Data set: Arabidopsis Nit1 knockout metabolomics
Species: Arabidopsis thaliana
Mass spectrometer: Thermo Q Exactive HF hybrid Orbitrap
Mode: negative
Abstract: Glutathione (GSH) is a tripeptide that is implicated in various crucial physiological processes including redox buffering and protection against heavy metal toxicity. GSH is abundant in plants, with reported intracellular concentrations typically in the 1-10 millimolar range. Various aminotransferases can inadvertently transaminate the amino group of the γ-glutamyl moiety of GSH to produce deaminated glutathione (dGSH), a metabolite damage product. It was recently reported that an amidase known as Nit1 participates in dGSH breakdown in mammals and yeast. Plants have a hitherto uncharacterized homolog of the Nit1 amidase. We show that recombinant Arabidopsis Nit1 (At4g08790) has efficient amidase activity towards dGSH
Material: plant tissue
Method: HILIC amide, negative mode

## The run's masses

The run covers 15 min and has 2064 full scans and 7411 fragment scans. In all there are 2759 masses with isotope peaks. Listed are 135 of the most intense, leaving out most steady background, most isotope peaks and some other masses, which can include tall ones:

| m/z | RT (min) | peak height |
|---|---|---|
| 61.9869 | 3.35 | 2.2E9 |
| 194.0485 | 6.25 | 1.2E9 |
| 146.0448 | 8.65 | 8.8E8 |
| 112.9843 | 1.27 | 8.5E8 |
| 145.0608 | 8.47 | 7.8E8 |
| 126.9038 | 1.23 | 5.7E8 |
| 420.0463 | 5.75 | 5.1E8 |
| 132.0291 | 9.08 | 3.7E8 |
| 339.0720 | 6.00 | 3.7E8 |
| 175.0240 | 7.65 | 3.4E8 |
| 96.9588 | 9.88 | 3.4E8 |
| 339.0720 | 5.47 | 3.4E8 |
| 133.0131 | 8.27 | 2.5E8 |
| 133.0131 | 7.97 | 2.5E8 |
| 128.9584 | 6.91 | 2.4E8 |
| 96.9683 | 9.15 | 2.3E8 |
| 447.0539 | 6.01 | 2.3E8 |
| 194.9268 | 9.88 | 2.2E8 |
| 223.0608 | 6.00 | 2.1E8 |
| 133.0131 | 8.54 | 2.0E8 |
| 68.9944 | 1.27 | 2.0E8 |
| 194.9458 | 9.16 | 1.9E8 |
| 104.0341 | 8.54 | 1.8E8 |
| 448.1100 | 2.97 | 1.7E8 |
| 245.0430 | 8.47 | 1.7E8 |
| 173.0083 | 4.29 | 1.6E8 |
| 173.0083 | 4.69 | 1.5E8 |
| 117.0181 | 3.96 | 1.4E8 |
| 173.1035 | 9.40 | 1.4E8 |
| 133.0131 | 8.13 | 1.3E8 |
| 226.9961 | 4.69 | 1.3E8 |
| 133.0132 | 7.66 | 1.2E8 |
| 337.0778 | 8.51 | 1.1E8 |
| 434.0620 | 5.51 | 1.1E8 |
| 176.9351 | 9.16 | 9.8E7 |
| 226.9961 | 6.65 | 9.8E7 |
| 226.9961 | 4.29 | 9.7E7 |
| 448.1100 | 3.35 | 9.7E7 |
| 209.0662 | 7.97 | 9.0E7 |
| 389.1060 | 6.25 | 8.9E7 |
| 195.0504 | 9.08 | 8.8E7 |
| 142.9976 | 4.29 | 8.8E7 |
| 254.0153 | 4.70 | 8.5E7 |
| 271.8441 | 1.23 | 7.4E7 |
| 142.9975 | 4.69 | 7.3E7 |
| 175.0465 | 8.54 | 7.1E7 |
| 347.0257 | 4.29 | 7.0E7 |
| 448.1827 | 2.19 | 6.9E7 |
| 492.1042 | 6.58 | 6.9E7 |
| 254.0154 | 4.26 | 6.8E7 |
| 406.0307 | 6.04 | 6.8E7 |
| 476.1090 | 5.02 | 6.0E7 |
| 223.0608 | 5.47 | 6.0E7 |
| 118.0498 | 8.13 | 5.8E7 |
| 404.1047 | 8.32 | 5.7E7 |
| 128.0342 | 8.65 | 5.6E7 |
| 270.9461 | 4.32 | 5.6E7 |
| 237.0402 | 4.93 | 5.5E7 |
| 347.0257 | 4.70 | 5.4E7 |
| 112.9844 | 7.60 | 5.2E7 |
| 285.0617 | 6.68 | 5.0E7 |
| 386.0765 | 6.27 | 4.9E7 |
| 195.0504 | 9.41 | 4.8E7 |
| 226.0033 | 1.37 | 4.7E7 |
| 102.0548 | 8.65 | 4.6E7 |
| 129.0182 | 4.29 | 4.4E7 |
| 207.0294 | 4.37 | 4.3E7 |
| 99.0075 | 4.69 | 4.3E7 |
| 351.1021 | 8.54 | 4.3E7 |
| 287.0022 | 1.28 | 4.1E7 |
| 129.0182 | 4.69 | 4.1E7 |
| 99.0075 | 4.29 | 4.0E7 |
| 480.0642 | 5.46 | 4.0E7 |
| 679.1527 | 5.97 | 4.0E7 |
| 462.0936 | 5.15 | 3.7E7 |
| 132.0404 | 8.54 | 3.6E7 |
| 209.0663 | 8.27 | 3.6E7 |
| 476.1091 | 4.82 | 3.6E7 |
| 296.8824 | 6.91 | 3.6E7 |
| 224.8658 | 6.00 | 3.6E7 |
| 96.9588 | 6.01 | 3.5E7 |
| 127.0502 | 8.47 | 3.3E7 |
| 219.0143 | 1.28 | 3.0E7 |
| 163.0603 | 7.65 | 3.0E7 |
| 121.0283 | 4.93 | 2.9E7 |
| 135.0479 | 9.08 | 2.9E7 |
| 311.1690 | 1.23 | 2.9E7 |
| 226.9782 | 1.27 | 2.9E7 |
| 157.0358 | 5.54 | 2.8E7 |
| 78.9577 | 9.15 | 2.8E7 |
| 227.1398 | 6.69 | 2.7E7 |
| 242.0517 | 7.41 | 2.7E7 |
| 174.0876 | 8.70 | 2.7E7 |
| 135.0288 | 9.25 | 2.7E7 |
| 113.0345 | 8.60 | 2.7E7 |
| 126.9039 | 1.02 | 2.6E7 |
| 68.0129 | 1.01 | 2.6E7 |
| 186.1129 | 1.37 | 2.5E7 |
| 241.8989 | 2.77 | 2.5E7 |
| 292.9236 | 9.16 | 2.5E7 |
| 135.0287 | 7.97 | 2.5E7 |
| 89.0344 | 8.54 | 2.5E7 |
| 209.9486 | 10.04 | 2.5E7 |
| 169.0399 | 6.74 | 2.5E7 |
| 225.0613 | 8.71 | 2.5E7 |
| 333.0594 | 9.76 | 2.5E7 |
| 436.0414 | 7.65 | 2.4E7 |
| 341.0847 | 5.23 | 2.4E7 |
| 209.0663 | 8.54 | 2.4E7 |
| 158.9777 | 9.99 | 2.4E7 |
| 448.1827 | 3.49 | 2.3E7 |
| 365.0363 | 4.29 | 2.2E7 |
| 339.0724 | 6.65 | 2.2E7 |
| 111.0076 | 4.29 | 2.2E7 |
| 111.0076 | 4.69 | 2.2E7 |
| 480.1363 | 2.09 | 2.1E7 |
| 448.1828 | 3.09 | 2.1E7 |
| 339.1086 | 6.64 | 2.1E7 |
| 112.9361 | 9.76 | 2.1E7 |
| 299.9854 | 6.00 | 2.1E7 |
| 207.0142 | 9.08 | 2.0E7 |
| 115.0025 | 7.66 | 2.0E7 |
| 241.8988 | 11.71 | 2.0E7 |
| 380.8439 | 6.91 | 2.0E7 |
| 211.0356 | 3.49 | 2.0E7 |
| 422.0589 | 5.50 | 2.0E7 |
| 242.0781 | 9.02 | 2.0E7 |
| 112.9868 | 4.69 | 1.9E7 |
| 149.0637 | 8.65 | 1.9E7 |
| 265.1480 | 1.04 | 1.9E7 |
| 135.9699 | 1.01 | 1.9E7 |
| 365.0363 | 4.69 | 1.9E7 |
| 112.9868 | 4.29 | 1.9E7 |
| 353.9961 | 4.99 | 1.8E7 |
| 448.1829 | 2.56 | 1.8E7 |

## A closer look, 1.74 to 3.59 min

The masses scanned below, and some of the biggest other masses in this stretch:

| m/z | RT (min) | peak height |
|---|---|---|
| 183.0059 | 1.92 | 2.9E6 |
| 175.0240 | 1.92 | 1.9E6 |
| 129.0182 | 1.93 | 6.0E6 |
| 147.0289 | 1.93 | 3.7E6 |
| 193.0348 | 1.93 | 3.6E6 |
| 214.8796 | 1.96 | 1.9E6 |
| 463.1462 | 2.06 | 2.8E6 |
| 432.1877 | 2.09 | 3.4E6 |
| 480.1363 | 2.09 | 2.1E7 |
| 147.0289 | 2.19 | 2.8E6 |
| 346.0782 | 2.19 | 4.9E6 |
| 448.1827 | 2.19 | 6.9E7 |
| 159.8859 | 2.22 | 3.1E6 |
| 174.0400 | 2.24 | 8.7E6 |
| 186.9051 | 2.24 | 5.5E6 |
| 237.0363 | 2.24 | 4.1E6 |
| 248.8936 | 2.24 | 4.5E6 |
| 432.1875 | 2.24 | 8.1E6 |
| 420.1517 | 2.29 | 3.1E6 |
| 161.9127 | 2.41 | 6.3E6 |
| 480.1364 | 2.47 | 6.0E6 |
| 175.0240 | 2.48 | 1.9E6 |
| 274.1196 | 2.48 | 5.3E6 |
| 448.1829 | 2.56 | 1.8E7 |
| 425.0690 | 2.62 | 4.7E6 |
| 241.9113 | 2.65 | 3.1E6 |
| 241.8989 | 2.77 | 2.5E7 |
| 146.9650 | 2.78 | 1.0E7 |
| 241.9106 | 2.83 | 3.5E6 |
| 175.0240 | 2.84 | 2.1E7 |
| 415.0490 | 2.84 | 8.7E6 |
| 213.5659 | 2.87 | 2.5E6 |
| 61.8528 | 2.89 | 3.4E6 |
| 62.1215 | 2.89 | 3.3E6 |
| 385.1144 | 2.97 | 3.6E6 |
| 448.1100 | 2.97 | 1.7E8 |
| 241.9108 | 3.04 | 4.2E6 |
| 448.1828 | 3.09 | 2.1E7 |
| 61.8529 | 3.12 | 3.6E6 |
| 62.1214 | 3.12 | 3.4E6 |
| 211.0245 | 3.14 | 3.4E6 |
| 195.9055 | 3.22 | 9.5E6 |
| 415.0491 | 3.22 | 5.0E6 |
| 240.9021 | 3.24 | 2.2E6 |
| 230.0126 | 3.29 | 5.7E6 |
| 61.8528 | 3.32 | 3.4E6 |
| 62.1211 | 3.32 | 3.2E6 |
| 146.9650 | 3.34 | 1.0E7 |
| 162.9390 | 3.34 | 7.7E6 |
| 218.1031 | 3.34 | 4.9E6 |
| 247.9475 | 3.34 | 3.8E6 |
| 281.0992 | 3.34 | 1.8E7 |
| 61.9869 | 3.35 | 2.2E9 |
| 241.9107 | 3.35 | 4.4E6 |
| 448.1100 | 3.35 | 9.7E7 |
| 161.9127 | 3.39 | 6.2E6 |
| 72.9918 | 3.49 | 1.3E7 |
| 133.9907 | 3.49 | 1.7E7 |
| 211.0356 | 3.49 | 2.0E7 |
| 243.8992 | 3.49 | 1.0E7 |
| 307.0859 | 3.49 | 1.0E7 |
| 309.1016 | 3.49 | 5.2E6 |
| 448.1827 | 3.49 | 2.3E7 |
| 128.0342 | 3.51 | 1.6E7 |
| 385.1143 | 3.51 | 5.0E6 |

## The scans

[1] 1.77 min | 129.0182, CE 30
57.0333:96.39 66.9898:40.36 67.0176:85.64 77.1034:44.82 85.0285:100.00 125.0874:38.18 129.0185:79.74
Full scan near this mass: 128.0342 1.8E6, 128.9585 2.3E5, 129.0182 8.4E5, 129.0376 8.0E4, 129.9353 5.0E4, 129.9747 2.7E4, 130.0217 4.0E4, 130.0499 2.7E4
The ion is C5H5O4-.
Peaks:
  57.0333: C3H5O-
  67.0176: C4H3O-
  85.0285: C4H5O2-
  129.0185: precursor

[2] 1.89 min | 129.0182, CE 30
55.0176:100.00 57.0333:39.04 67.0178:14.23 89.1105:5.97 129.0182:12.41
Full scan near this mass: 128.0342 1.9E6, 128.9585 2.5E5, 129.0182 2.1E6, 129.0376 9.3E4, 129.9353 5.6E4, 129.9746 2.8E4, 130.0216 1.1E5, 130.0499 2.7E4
The ion is C5H5O4-.
Peaks:
  55.0176: C3H3O-
  57.0333: C3H5O-
  67.0178: C4H3O-
  129.0182: precursor

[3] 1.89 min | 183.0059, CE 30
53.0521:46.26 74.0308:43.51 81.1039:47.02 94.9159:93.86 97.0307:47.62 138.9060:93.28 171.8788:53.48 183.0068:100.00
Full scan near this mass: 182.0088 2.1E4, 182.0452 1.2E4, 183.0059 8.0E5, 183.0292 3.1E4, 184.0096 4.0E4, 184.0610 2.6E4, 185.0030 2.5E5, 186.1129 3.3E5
Ion formula probably C5H8ClO5-. Another ion of the same compound would help confirm this.

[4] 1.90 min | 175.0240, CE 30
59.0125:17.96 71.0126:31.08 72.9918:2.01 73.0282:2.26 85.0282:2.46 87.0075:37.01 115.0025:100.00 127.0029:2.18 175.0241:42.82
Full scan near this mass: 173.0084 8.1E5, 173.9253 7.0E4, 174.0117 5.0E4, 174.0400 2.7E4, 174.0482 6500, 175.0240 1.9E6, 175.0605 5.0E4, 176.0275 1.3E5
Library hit: Ascorbic acid; C6H8O6; [M-H]-; O=C1OC(C(O)CO)C(O)=C1O. Could also be OCC(O)c1oc(O)c(O)c1O. Class: Organoheterocyclic compounds > Dihydrofurans.
Peaks:
  59.0125: C2H3O2-
  71.0126: C3H3O2-
  72.9918: C2HO3-
  73.0282: C3H5O2-
  85.0282: C4H5O2-
  87.0075: C3H3O3-
  115.0025: C4H3O4-
  127.0029: C5H3O4-
  175.0241: precursor

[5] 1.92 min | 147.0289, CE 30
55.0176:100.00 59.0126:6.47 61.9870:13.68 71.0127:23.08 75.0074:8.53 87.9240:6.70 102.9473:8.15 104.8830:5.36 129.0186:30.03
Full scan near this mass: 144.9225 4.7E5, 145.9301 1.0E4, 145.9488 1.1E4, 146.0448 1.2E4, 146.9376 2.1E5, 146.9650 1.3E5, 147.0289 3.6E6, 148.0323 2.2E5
Ion formula probably C5H7O5-.
Peaks:
  55.0176: C3H3O-
  59.0126: C2H3O2-
  71.0127: C3H3O2-
  75.0074: C2H3O3-
  129.0186: C5H5O4-

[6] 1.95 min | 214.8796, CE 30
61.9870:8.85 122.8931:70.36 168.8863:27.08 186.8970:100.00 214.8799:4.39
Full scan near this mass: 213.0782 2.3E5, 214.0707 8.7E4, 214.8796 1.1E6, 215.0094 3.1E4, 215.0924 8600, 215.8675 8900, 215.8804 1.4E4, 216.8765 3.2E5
Likely inorganic or metal-containing ion.

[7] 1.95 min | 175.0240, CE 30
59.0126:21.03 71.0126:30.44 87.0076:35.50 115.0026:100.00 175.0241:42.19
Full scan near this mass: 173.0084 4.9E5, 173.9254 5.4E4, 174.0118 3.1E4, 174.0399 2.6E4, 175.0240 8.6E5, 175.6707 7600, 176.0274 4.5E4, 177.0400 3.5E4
C6H8O6, seen as [M-H]-. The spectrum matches Ascorbic acid, O=C1OC(C(O)CO)C(O)=C1O (MSI level 2). Could also be OCC(O)c1oc(O)c(O)c1O. (Organoheterocyclic compounds / Dihydrofurans).
Peaks:
  59.0126: C2H3O2-
  71.0126: C3H3O2-
  87.0076: C3H3O3-
  115.0026: C4H3O4-
  175.0241: precursor

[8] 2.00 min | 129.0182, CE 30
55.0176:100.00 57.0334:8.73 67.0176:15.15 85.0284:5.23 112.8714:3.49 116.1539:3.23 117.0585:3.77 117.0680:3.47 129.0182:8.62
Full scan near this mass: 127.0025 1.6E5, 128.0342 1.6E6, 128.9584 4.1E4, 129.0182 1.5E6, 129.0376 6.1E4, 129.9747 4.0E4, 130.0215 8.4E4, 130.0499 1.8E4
The ion is C5H5O4-.
Peaks:
  55.0176: C3H3O-
  57.0334: C3H5O-
  67.0176: C4H3O-
  85.0284: C4H5O2-
  129.0182: precursor

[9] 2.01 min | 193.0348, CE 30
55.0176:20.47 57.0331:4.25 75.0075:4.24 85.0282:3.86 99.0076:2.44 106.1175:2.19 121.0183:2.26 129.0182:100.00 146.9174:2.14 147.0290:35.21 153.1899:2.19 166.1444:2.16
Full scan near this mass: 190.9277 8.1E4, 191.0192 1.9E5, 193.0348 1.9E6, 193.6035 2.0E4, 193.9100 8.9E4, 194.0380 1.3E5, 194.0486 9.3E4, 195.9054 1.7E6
The ion is C6H9O7-.
Peaks:
  55.0176: C3H3O-
  57.0331: C3H5O-
  75.0075: C2H3O3-
  129.0182: C5H5O4-
  147.0290: C5H7O5-

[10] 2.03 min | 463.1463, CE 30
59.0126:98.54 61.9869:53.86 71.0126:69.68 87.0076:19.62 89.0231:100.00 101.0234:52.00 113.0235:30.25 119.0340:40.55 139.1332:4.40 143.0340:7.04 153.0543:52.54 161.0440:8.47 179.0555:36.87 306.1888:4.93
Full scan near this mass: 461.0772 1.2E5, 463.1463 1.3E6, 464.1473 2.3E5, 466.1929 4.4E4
The ion is C19H27O13-.
Peaks:
  59.0126: C2H3O2-
  71.0126: C3H3O2-
  87.0076: C3H3O3-
  89.0231: C3H5O3-
  101.0234: C4H5O3-
  113.0235: C5H5O3-
  119.0340: C4H7O4-
  143.0340: C6H7O4-
  153.0543: C8H9O3-
  161.0440: C6H9O5-
  179.0555: C6H11O6-

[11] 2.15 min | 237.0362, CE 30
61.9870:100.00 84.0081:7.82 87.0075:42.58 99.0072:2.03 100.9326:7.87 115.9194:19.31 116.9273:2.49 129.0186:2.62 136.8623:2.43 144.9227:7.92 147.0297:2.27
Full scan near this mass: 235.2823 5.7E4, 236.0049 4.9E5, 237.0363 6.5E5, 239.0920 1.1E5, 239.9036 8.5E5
The ion is C6H9N2O8-. Class: Organooxygen compounds.
Peaks:
  84.0081: C3H2NO2-
  87.0075: C3H3O3-

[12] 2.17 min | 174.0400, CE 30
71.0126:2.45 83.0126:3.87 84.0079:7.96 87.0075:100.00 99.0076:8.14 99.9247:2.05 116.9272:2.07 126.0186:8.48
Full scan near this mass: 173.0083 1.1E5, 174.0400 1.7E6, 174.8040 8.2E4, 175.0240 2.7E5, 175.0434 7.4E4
Ion formula probably C6H8NO5-.
Peaks:
  84.0079: C3H2NO2-
  87.0075: C3H3O3-
  99.0076: C4H3O3-
  126.0186: C5H4NO3-

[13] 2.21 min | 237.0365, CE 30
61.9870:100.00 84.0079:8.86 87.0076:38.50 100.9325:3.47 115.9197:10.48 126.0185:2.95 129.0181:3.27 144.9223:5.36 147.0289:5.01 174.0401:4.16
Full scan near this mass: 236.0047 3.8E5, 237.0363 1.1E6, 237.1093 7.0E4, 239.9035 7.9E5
The ion is C6H9N2O8-. Class: Organooxygen compounds.
Peaks:
  84.0079: C3H2NO2-
  87.0076: C3H3O3-
  147.0289: C5H7O5-

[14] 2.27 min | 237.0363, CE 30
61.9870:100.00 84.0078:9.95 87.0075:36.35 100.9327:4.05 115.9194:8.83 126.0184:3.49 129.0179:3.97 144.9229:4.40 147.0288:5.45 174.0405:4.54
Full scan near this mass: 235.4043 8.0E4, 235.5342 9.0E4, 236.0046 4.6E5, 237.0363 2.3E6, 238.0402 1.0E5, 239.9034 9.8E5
The ion is C6H9N2O8-. Class: Organooxygen compounds.
Peaks:
  84.0078: C3H2NO2-
  87.0075: C3H3O3-
  147.0288: C5H7O5-

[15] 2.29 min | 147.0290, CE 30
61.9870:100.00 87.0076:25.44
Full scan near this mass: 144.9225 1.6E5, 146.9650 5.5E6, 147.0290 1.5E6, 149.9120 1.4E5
Ion formula probably C5H7O5-. A better scan would help confirm this. Much of the strong signal is not assigned to this ion. The spectrum may be mixed.

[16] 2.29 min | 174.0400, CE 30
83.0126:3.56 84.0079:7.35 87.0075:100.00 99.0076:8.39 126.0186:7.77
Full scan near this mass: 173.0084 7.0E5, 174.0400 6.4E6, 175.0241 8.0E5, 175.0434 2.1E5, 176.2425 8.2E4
Ion formula probably C6H8NO5-.
Peaks:
  84.0079: C3H2NO2-
  87.0075: C3H3O3-
  99.0076: C4H3O3-
  126.0186: C5H4NO3-

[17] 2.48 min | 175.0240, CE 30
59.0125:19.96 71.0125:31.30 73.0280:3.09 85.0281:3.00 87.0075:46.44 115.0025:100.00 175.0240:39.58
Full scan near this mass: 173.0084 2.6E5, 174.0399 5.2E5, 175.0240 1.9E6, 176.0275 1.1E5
C6H8O6, seen as [M-H]-. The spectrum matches Ascorbic acid, O=C1OC(C(O)CO)C(O)=C1O (MSI level 2). Could also be OCC(O)c1oc(O)c(O)c1O. Class: Organoheterocyclic compounds / Dihydrofurans.
Peaks:
  59.0125: C2H3O2-
  71.0125: C3H3O2-
  73.0280: C3H5O2-
  85.0281: C4H5O2-
  87.0075: C3H3O3-
  115.0025: C4H3O4-
  175.0240: precursor

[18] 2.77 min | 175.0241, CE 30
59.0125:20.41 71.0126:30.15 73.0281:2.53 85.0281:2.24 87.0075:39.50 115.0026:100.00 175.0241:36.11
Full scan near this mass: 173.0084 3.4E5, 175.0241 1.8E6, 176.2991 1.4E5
[M-H]- of Ascorbic acid (C6H8O6); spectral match. C(O)(CO)C1OC(=O)C(O)=C1O Could also be OCC(O)c1oc(O)c(O)c1O. Belongs to Dihydrofurans.
Peaks:
  59.0125: C2H3O2-
  71.0126: C3H3O2-
  73.0281: C3H5O2-
  85.0281: C4H5O2-
  87.0075: C3H3O3-
  115.0026: C4H3O4-
  175.0241: precursor

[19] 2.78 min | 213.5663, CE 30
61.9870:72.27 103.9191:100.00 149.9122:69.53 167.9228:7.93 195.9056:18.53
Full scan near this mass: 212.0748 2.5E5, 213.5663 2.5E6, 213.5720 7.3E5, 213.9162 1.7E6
Likely inorganic or metal-containing ion. The spectrum may be mixed.

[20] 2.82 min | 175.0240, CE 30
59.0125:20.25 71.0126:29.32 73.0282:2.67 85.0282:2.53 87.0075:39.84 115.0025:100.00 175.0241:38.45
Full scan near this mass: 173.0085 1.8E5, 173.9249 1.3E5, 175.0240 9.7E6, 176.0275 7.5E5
Putatively Ascorbic acid (C6H8O6, [M-H]-): O=C1OC(C(O)CO)C(O)=C1O The isomer OCC(O)c1oc(O)c(O)c1O fits about as well. Compound class: Organoheterocyclic compounds / Dihydrofurans.
Peaks:
  59.0125: C2H3O2-
  71.0126: C3H3O2-
  73.0282: C3H5O2-
  85.0282: C4H5O2-
  87.0075: C3H3O3-
  115.0025: C4H3O4-
  175.0241: precursor

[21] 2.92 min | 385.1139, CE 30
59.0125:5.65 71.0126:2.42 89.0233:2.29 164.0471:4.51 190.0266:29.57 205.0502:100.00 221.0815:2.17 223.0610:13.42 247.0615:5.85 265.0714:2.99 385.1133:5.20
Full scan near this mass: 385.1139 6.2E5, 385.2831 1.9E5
C17H21O10-; most likely C17H22O10 as [M-H]-. No structure assigned. Class: Cinnamic acids and derivatives.
Peaks:
  59.0125: C2H3O2-
  205.0502: C11H9O4-
  223.0610: C11H11O5-
  247.0615: C13H11O5-
  385.1133: precursor
Chance of each structure for C17H22O10 [M-H]-:
  Sinapoylhexoside, COc1cc(C=CC(=O)OC2OC(CO)C(O)C(O)C2O)cc(OC)c1O: 0.22
  COc1cc(C=CC(=O)OC2C(O)OC(CO)C(O)C2O)cc(OC)c1O (in silico): 0.12
  COc1cc(C=CC(=O)OC2C(O)C(O)OC(CO)C2O)cc(OC)c1O: 0.04
  COc1cc(C=CC(=O)OCC2OC(O)C(O)C(O)C2O)cc(OC)c1O: 0.03
  not listed: 0.59

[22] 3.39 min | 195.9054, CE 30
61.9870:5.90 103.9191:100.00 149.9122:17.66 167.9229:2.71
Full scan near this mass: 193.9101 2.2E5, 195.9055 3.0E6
Likely inorganic or metal-containing ion.

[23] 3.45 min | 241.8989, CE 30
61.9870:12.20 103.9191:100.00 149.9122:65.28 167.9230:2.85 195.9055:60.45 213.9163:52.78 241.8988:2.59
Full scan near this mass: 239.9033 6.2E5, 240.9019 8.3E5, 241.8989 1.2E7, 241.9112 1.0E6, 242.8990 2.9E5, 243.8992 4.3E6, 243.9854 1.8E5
Likely inorganic or metal-containing ion.

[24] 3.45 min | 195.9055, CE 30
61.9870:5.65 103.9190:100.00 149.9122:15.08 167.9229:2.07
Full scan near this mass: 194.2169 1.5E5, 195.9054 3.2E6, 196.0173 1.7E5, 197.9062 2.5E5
Likely inorganic or metal-containing ion.

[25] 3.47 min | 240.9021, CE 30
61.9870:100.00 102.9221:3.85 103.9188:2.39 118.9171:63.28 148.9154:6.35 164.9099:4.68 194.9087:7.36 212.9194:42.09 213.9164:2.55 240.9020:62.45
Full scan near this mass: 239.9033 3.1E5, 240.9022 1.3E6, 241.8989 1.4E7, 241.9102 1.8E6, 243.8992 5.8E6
Likely inorganic or metal-containing ion.

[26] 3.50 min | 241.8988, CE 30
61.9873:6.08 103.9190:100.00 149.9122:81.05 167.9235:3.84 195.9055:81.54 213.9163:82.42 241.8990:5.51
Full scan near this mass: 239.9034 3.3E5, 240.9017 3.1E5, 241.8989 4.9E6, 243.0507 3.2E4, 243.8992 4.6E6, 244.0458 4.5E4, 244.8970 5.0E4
Likely inorganic or metal-containing ion.

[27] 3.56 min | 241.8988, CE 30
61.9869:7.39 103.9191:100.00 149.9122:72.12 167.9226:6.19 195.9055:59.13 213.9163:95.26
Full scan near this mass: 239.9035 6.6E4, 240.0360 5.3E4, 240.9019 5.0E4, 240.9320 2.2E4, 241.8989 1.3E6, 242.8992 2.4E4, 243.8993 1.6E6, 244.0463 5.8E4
Likely inorganic or metal-containing ion.

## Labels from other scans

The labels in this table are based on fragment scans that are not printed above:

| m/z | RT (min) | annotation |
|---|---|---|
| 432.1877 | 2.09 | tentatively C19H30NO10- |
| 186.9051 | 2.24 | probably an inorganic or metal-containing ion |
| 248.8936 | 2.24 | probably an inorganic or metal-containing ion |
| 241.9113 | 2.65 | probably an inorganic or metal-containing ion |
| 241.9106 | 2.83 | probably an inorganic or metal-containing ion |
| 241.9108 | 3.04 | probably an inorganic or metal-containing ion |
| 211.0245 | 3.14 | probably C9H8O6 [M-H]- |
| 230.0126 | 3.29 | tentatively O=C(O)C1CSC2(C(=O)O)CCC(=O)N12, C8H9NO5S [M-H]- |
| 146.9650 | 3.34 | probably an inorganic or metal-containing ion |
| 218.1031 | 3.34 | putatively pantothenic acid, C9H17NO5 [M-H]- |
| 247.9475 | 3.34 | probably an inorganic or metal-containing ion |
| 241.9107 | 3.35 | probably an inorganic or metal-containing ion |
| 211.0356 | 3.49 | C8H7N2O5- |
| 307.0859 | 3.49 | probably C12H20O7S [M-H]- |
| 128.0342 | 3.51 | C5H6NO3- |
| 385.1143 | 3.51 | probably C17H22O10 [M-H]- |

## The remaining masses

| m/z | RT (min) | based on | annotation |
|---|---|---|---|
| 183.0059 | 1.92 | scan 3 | tentatively C5H8ClO5- |
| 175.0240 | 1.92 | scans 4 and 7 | putatively Ascorbic acid or an isomer, C6H8O6 [M-H]- |
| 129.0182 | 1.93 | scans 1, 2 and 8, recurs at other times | C5H5O4- (perhaps background, or a peak's tail) |
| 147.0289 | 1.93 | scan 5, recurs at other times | tentatively C5H7O5- (perhaps background, or a peak's tail) |
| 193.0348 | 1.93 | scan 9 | C6H9O7- |
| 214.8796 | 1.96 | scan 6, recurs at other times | probably an inorganic or metal-containing ion (perhaps background, or a peak's tail) |
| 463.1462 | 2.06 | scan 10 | C19H27O13- |
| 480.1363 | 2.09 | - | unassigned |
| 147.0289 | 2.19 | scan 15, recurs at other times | tentatively C5H7O5- (the spectrum may be mixed) (perhaps background, or a peak's tail) |
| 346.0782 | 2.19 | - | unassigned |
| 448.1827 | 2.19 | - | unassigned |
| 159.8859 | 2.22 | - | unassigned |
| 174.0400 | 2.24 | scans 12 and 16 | tentatively C6H8NO5- |
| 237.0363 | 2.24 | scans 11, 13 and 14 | C6H9N2O8- |
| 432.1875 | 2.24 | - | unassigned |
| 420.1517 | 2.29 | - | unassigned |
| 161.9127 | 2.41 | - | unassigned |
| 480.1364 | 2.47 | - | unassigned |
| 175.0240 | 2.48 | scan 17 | putatively Ascorbic acid or an isomer, C6H8O6 [M-H]- |
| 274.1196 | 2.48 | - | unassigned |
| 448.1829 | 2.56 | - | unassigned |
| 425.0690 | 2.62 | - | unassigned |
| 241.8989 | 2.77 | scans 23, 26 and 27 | probably an inorganic or metal-containing ion |
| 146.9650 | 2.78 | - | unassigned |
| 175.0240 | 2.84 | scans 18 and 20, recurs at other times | putatively Ascorbic acid or an isomer, C6H8O6 [M-H]- (perhaps background, or a peak's tail) |
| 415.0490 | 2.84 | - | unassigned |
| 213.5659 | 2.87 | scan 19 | probably an inorganic or metal-containing ion |
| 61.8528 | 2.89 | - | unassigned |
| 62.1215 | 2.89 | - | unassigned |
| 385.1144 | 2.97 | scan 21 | probably C17H22O10 [M-H]- |
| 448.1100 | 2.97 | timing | probably [M+NO3]- of the molecule that gives 385.1144 (C17H22O10) |
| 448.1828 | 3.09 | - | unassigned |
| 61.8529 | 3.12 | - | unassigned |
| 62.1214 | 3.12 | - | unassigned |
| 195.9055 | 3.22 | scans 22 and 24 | probably an inorganic or metal-containing ion |
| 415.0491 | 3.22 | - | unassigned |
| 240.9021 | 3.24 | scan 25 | probably an inorganic or metal-containing ion |
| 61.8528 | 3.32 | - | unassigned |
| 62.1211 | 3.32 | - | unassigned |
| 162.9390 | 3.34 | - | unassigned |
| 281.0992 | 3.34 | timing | probably [M+NO3]- of the molecule that gives 218.1031 (putatively pantothenic acid) |
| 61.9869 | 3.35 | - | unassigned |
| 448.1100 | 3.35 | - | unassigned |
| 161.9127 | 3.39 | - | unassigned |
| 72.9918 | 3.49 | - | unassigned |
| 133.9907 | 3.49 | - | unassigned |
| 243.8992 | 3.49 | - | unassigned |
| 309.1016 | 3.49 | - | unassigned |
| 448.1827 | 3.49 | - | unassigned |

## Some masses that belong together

- At 2.97 min, 2 masses probably come from one molecule, C17H22O10: 385.1144 [M-H]- and 448.1100 [M+NO3]-.
- At 3.34 min, 2 masses probably come from one molecule, putatively pantothenic acid (C9H17NO5): 218.1031 [M-H]- and 281.0992 [M+NO3]-.